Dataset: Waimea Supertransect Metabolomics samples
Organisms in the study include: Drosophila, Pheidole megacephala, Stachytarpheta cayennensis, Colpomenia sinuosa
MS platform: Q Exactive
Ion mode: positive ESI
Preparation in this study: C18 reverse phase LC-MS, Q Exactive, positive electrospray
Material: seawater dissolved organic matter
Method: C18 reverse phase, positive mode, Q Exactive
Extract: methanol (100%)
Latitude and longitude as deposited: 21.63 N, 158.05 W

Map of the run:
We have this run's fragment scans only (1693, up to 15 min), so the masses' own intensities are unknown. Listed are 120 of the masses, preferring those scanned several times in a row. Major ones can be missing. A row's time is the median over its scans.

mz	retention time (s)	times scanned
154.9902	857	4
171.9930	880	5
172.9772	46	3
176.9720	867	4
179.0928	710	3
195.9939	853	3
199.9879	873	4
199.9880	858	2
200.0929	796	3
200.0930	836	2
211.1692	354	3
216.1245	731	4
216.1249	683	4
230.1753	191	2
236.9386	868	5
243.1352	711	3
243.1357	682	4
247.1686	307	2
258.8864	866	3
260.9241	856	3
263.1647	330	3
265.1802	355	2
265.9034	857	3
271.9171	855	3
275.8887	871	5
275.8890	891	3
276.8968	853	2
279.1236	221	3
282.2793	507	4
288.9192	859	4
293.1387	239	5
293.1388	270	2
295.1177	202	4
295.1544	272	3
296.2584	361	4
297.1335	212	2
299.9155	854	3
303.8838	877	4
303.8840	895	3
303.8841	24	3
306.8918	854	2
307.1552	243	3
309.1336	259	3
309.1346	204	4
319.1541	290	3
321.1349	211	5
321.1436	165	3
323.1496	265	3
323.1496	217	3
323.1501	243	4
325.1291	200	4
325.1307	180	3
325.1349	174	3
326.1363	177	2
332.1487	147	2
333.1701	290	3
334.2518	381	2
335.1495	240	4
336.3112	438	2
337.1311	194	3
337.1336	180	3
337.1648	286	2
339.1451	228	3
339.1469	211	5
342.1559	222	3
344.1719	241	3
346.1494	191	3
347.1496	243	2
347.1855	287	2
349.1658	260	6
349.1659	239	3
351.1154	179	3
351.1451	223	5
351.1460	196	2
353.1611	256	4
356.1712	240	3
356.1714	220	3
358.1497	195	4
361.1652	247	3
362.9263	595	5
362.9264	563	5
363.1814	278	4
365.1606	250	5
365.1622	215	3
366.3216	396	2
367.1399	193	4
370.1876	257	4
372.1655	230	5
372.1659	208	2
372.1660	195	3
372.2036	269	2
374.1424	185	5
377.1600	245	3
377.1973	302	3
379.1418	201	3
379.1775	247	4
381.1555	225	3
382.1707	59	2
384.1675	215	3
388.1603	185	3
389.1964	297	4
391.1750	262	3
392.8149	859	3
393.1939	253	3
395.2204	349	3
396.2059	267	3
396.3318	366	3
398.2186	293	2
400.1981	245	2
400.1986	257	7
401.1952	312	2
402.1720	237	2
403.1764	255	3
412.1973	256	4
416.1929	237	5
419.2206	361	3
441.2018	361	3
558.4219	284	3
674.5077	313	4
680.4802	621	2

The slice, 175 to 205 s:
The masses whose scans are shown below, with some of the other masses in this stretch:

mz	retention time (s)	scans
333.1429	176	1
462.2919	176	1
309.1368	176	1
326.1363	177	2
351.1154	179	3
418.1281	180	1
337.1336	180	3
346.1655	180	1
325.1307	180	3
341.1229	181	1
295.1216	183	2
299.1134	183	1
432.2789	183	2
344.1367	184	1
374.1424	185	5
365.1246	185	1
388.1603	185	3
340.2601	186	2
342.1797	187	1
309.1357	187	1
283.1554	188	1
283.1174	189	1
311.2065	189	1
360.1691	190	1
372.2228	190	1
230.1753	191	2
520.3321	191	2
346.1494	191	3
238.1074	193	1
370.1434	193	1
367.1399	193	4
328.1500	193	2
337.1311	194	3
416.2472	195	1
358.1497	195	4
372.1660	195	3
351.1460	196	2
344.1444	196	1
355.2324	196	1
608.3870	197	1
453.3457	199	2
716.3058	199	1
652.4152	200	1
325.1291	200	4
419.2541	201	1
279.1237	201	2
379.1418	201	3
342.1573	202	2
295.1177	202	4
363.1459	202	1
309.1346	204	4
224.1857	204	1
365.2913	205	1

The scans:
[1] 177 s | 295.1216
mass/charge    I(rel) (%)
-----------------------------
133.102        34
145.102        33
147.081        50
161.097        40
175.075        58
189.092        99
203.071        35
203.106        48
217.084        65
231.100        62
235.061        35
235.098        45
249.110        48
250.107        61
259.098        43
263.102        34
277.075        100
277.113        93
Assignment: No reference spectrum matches. No confident formula. Losses from the precursor: H2O to 277.113. By mass alone: 145.102 C11H13+, 133.102 C10H13+.

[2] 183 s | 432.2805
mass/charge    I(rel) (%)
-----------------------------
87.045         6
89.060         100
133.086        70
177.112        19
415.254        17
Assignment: [M+NH4]+ of C18H38O10, probably Nonaethylene glycol, OCCOCCOCCOCCOCCOCCOCCOCCOCCO. Estimated probability 0.87. Likely class: Organooxygen compounds.
Peak assignments:
- 87.045: C4H7O2+
- 89.060: C4H9O2+ (piece *CCOCCO)
- 133.086: C6H13O3+ (piece *CCOCCOCCO)
- 177.112: C8H17O4+ (piece *CCOCCOCCOCCO)
- 415.254: C18H39O10+
Candidates for C18H38O10 [M+NH4]+, with the chance of each:
- Nonaethylene glycol, OCCOCCOCCOCCOCCOCCOCCOCCOCCO (87%)
- something else (13%)

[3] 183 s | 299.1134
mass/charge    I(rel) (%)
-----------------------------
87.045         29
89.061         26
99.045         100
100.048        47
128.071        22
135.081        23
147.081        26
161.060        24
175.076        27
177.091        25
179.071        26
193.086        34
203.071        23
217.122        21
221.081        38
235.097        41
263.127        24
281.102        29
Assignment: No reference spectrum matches. No confident formula. By mass alone: 89.061 C4H9O2+, 87.045 C4H7O2+.

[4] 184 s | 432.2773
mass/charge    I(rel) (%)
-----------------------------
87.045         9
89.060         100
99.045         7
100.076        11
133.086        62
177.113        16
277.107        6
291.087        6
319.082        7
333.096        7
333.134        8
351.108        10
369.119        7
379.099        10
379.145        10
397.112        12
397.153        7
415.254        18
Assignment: Likely Nonaethylene glycol, OCCOCCOCCOCCOCCOCCOCCOCCOCCO or a close isomer (C18H38O10, [M+NH4]+). Estimated probability 0.81. Likely class: Organooxygen compounds.
Peak assignments:
- 87.045: C4H7O2+
- 89.060: C4H9O2+
- 99.045: C5H7O2+
- 133.086: C6H13O3+
- 177.113: C8H17O4+
- 415.254: C18H39O10+
Candidates for C18H38O10 [M+NH4]+, with the chance of each:
- Nonaethylene glycol, OCCOCCOCCOCCOCCOCCOCCOCCOCCO (45%)
- something else (55%)

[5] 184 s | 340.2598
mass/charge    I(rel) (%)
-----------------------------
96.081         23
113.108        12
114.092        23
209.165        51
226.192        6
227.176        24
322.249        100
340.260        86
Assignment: [M+H]+ of C18H33N3O3, probably O=C1CCCCCNC(=O)CCCCCNC(=O)CCCCCN1. Estimated probability 0.75. Likely class: Lactams.
Peak assignments:
- 96.081: C6H10N+
- 113.108: C6H13N2+
- 114.092: C6H12NO+
- 209.165: C12H21N2O+
- 226.192: C12H24N3O+
- 227.176: C12H23N2O2+
- 322.249: C18H32N3O2+
- 340.260: C18H34N3O3+ precursor
Candidates for C18H33N3O3 [M+H]+, with the chance of each:
- O=C1CCCCCNC(=O)CCCCCNC(=O)CCCCCN1 (75%)
- something else (25%)

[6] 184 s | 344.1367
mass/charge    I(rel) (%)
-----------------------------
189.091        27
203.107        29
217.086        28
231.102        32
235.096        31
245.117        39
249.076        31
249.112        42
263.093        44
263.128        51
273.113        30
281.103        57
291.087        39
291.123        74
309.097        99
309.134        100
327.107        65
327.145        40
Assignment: Ion formula C15H22NO8+; adduct and structure open. Estimated probability 1.00.
Peak assignments:
- 189.091: C12H13O2+
- 203.107: C13H15O2+
- 217.086: C13H13O3+
- 231.102: C14H15O3+
- 235.096: C13H15O4+
- 249.076: C13H13O5+
- 249.112: C14H17O4+
- 263.093: C14H15O5+
- 281.103: C14H17O6+
- 291.087: C15H15O6+
- 309.097: C15H17O7+
- 327.107: C15H19O8+

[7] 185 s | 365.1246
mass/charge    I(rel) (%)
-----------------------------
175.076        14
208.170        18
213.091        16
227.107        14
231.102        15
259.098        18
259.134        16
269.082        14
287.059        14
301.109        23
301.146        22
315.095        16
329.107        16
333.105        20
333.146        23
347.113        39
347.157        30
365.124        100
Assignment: Tentative composition C18H21O8+. Estimated probability 0.60.
Peak assignments:
- 175.076: C11H11O2+
- 213.091: C14H13O2+
- 227.107: C15H15O2+
- 231.102: C14H15O3+
- 259.098: C15H15O4+
- 259.134: C16H19O3+
- 269.082: C16H13O4+
- 301.109: C17H17O5+
- 347.113: C18H19O7+
- 365.124: C18H21O8+ precursor

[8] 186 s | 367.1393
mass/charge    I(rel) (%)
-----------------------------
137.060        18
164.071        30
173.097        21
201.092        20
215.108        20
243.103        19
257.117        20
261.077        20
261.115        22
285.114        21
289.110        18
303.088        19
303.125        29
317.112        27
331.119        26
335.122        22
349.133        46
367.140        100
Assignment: Tentative composition C18H23O8+. Estimated probability 0.84.
Peak assignments:
- 137.060: C8H9O2+
- 173.097: C12H13O+
- 201.092: C13H13O2+
- 215.108: C14H15O2+
- 243.103: C15H15O3+
- 257.117: C16H17O3+
- 261.077: C14H13O5+
- 261.115: C15H17O4+
- 285.114: C17H17O4+
- 303.088: C16H15O6+
- 303.125: C17H19O5+
- 331.119: C18H19O6+
- 367.140: C18H23O8+ precursor

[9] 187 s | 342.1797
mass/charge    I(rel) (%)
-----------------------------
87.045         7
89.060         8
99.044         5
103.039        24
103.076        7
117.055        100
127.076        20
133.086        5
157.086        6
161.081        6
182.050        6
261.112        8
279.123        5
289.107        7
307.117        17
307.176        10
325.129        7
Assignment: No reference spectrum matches. No confident formula. By mass alone: 117.055 C5H9O3+, 103.039 C4H7O3+, 89.060 C4H9O2+, 87.045 C4H7O2+.

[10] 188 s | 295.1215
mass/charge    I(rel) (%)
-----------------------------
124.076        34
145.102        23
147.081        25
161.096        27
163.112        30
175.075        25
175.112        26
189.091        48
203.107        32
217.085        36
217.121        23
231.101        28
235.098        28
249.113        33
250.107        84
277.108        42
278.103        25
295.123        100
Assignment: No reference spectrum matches. No confident formula. By mass alone: 145.102 C11H13+.

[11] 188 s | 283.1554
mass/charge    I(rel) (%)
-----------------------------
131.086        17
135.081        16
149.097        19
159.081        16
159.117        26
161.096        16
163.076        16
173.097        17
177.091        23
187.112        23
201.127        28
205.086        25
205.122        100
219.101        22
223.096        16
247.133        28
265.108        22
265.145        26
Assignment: Likely calcium adduct ion: CaC12H28O3Na+. Estimated probability 0.55.

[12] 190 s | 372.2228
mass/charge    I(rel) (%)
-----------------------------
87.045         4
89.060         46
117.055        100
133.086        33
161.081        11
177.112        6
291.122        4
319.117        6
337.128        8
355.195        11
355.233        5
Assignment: [M+NH4]+ of C15H30O9, probably COC(=O)COCCOCCOCCOCCOCCOCCO. Estimated probability 0.71. Likely class: Carboxylic acids and derivatives.
Peak assignments:
- 87.045: C4H7O2+
- 89.060: C4H9O2+ (piece *CCOCCO)
- 117.055: C5H9O3+
- 133.086: C6H13O3+ (piece *CCOCCOCCO)
- 161.081: C7H13O4+
- 177.112: C8H17O4+ (piece *CCOCCOCCOCCO)
Candidates for C15H30O9 [M+NH4]+, with the chance of each:
- COC(=O)COCCOCCOCCOCCOCCOCCO (71%)
- O=C(O)CCOCCOCCOCCOCCOCCOCCO (5%)
- something else (24%)

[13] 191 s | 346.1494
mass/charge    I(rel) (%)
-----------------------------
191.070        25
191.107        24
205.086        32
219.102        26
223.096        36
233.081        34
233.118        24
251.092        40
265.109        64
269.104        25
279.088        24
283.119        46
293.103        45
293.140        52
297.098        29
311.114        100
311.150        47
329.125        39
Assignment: C15H24NO8+; most likely C15H20O8 as [M+NH4]+. No structure assigned. Estimated probability 0.96.
Peak assignments:
- 191.107: C12H15O2+
- 205.086: C12H13O3+
- 219.102: C13H15O3+
- 223.096: C12H15O4+
- 233.081: C13H13O4+
- 233.118: C14H17O3+
- 251.092: C13H15O5+
- 265.109: C14H17O5+
- 269.104: C13H17O6+
- 279.088: C14H15O6+
- 283.119: C14H19O6+
- 293.103: C15H17O6+
- 297.098: C14H17O7+
- 311.114: C15H19O7+
- 329.125: C15H21O8+

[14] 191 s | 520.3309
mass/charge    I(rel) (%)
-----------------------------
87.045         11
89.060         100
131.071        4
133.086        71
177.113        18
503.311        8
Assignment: Tentative: undecaethylene glycol (C22H46O12, [M+NH4]+), OCCOCCOCCOCCOCCOCCOCCOCCOCCOCCOCCO, or a close isomer. (Organic oxygen compounds > Organooxygen compounds).
Peak assignments:
- 87.045: C4H7O2+
- 89.060: C4H9O2+
- 131.071: C6H11O3+
- 133.086: C6H13O3+
- 177.113: C8H17O4+
- 503.311: C22H47O12+

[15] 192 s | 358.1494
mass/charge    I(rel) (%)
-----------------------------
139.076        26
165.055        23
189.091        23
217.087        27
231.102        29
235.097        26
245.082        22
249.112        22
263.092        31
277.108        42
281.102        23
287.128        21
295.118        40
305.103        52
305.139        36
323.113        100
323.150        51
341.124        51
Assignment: C16H24NO8+; most likely C16H20O8 as [M+NH4]+. No structure assigned. Estimated probability 0.97.
Peak assignments:
- 139.076: C8H11O2+
- 165.055: C9H9O3+
- 189.091: C12H13O2+
- 217.087: C13H13O3+
- 231.102: C14H15O3+
- 235.097: C13H15O4+
- 245.082: C14H13O4+
- 249.112: C14H17O4+
- 263.092: C14H15O5+
- 277.108: C15H17O5+
- 281.102: C14H17O6+
- 295.118: C15H19O6+
- 305.103: C16H17O6+
- 323.113: C16H19O7+
- 341.124: C16H21O8+

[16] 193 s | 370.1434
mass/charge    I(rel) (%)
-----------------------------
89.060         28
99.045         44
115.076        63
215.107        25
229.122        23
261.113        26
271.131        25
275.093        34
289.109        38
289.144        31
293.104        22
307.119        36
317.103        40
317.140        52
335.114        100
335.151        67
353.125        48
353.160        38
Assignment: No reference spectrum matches. No confident formula. By mass alone: 89.060 C4H9O2+.

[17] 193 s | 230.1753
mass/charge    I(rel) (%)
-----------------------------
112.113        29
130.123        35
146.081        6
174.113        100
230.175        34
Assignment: [M+H]+ of C12H23NO3, probably Icaridin, CCC(C)OC(=O)N1CCCCC1CCO. Estimated probability 0.81. Likely class: Piperidines.
Peak assignments:
- 112.113: C7H14N+
- 130.123: C7H16NO+ (piece *N1CCCCC1CCO)
- 146.081: C6H12NO3+
- 174.113: C8H16NO3+ (piece *OC(=O)N1CCCCC1CCO)
- 230.175: C12H24NO3+ precursor
Candidates for C12H23NO3 [M+H]+, with the chance of each:
- Icaridin, CCC(C)OC(=O)N1CCCCC1CCO (81%)
- something else (19%)

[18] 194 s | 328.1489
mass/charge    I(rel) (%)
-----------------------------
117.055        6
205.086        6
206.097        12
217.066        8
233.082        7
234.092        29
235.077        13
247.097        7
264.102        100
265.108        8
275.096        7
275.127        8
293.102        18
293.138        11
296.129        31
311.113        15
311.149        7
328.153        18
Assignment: Likely calcium adduct ion: CaC14H28N2O2S+. Estimated probability 0.55.

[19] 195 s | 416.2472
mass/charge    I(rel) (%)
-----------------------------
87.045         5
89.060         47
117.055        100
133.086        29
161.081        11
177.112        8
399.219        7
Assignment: Tentatively COC(=O)COCCOCCOCCOCCOCCOCCOCCO or a related isomer (C17H34O10, [M+NH4]+). Estimated probability 0.52. Likely class: Carboxylic acids and derivatives.
Peak assignments:
- 87.045: C4H7O2+
- 89.060: C4H9O2+
- 117.055: C5H9O3+
- 133.086: C6H13O3+
- 161.081: C7H13O4+
- 177.112: C8H17O4+
Candidates for C17H34O10 [M+NH4]+, with the chance of each:
- COC(=O)COCCOCCOCCOCCOCCOCCOCCO (38%)
- something else (62%)

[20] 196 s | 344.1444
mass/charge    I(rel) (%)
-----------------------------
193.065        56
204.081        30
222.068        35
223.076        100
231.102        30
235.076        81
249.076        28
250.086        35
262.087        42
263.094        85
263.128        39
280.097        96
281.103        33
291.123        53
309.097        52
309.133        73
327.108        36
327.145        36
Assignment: Likely calcium adduct ion: CaC14H28N2O3S+. Estimated probability 0.60.

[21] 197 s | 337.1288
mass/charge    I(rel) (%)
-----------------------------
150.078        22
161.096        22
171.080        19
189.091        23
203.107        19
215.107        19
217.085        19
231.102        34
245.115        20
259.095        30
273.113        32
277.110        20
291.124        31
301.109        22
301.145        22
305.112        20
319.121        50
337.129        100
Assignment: Ion formula C17H21O7+; adduct and structure open. May be an in-source fragment. Estimated probability 0.99.
Peak assignments:
- 161.096: C11H13O+
- 171.080: C12H11O+
- 189.091: C12H13O2+
- 203.107: C13H15O2+
- 215.107: C14H15O2+
- 231.102: C14H15O3+
- 273.113: C16H17O4+
- 277.110: C15H17O5+
- 291.124: C16H19O5+
- 301.109: C17H17O5+
- 319.121: C17H19O6+
- 337.129: C17H21O7+ precursor

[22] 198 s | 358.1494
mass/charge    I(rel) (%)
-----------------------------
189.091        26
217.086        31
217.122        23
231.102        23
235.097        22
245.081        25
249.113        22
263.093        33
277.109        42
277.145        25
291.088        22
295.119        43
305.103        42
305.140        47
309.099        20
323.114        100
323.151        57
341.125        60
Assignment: C16H24NO8+; most likely C16H20O8 as [M+NH4]+. No structure assigned. Estimated probability 0.98.
Peak assignments:
- 189.091: C12H13O2+
- 217.086: C13H13O3+
- 217.122: C14H17O2+
- 231.102: C14H15O3+
- 235.097: C13H15O4+
- 245.081: C14H13O4+
- 249.113: C14H17O4+
- 263.093: C14H15O5+
- 277.109: C15H17O5+
- 291.088: C15H15O6+
- 295.119: C15H19O6+
- 305.103: C16H17O6+
- 309.099: C15H17O7+
- 323.114: C16H19O7+
- 341.125: C16H21O8+

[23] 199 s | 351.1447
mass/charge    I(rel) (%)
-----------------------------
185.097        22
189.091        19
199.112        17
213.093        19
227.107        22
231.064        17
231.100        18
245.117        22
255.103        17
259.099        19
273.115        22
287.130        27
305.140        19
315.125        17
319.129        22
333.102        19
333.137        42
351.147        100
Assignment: Likely calcium adduct ion: CaC15H28O5Na+. Estimated probability 0.55.

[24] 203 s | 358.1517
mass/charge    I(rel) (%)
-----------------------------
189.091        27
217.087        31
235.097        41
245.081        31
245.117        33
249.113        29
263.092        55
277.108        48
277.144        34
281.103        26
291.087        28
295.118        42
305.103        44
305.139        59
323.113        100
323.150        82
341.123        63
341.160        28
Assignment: C16H24NO8+; most likely C16H20O8 as [M+NH4]+. No structure assigned. Estimated probability 0.98.
Peak assignments:
- 189.091: C12H13O2+
- 217.087: C13H13O3+
- 235.097: C13H15O4+
- 245.081: C14H13O4+
- 245.117: C15H17O3+
- 249.113: C14H17O4+
- 263.092: C14H15O5+
- 277.108: C15H17O5+
- 281.103: C14H17O6+
- 291.087: C15H15O6+
- 295.118: C15H19O6+
- 305.103: C16H17O6+
- 323.113: C16H19O7+
- 341.123: C16H21O8+

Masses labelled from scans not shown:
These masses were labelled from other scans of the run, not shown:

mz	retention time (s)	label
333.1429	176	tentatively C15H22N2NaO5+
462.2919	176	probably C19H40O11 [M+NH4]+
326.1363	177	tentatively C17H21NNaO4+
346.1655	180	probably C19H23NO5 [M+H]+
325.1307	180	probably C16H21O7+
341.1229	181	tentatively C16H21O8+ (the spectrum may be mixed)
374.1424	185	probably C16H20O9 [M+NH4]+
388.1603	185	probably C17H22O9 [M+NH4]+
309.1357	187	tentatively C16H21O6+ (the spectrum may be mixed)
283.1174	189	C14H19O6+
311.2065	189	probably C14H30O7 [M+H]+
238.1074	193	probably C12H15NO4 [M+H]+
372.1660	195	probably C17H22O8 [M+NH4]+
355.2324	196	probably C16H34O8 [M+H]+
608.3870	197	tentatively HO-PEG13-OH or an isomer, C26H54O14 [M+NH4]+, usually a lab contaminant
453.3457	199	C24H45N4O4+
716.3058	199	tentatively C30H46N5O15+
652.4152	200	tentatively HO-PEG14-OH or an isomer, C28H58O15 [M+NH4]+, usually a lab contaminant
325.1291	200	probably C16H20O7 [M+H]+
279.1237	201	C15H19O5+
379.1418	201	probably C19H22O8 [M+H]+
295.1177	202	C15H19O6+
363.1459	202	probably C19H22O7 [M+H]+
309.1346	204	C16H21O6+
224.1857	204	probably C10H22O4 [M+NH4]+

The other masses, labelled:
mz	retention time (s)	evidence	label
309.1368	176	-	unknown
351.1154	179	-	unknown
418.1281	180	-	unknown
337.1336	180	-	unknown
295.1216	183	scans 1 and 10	unknown
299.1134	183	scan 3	unknown
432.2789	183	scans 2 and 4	likely Nonaethylene glycol, C18H38O10 [M+NH4]+, usually a lab contaminant
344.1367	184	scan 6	C15H22NO8+
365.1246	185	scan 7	tentatively C18H21O8+
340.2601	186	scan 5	likely O=C1CCCCCNC(=O)CCCCCNC(=O)CCCCCN1, C18H33N3O3 [M+H]+, usually a lab contaminant
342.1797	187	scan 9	unknown
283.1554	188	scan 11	probably a calcium adduct ion
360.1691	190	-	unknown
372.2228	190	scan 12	likely COC(=O)COCCOCCOCCOCCOCCOCCO, C15H30O9 [M+NH4]+, usually a lab contaminant
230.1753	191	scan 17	likely Icaridin, C12H23NO3 [M+H]+
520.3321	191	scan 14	tentatively undecaethylene glycol or an isomer, C22H46O12 [M+NH4]+, usually a lab contaminant
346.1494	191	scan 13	probably C15H20O8 [M+NH4]+
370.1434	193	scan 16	unknown
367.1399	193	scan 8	tentatively C18H23O8+
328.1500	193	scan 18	probably a calcium adduct ion
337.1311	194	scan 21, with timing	probably [M+H-H2O]+ of the molecule that gives 372.1660 (C17H22O8)
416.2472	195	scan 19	tentatively COC(=O)COCCOCCOCCOCCOCCOCCOCCO or an isomer, C17H34O10 [M+NH4]+, usually a lab contaminant
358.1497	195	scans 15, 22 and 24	probably C16H20O8 [M+NH4]+
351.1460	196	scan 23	probably a calcium adduct ion
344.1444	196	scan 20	probably a calcium adduct ion
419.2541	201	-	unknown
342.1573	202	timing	probably [M+NH4]+ of the molecule that gives 325.1291 (C16H20O7)
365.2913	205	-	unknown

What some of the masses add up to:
- At 195 s, 2 masses probably come from one molecule, C17H22O8: 372.1660 [M+NH4]+ and 337.1311 [M+H-H2O]+.
- At 200 s, 2 masses probably come from one molecule, C16H20O7: 325.1291 [M+H]+ and 342.1573 [M+NH4]+.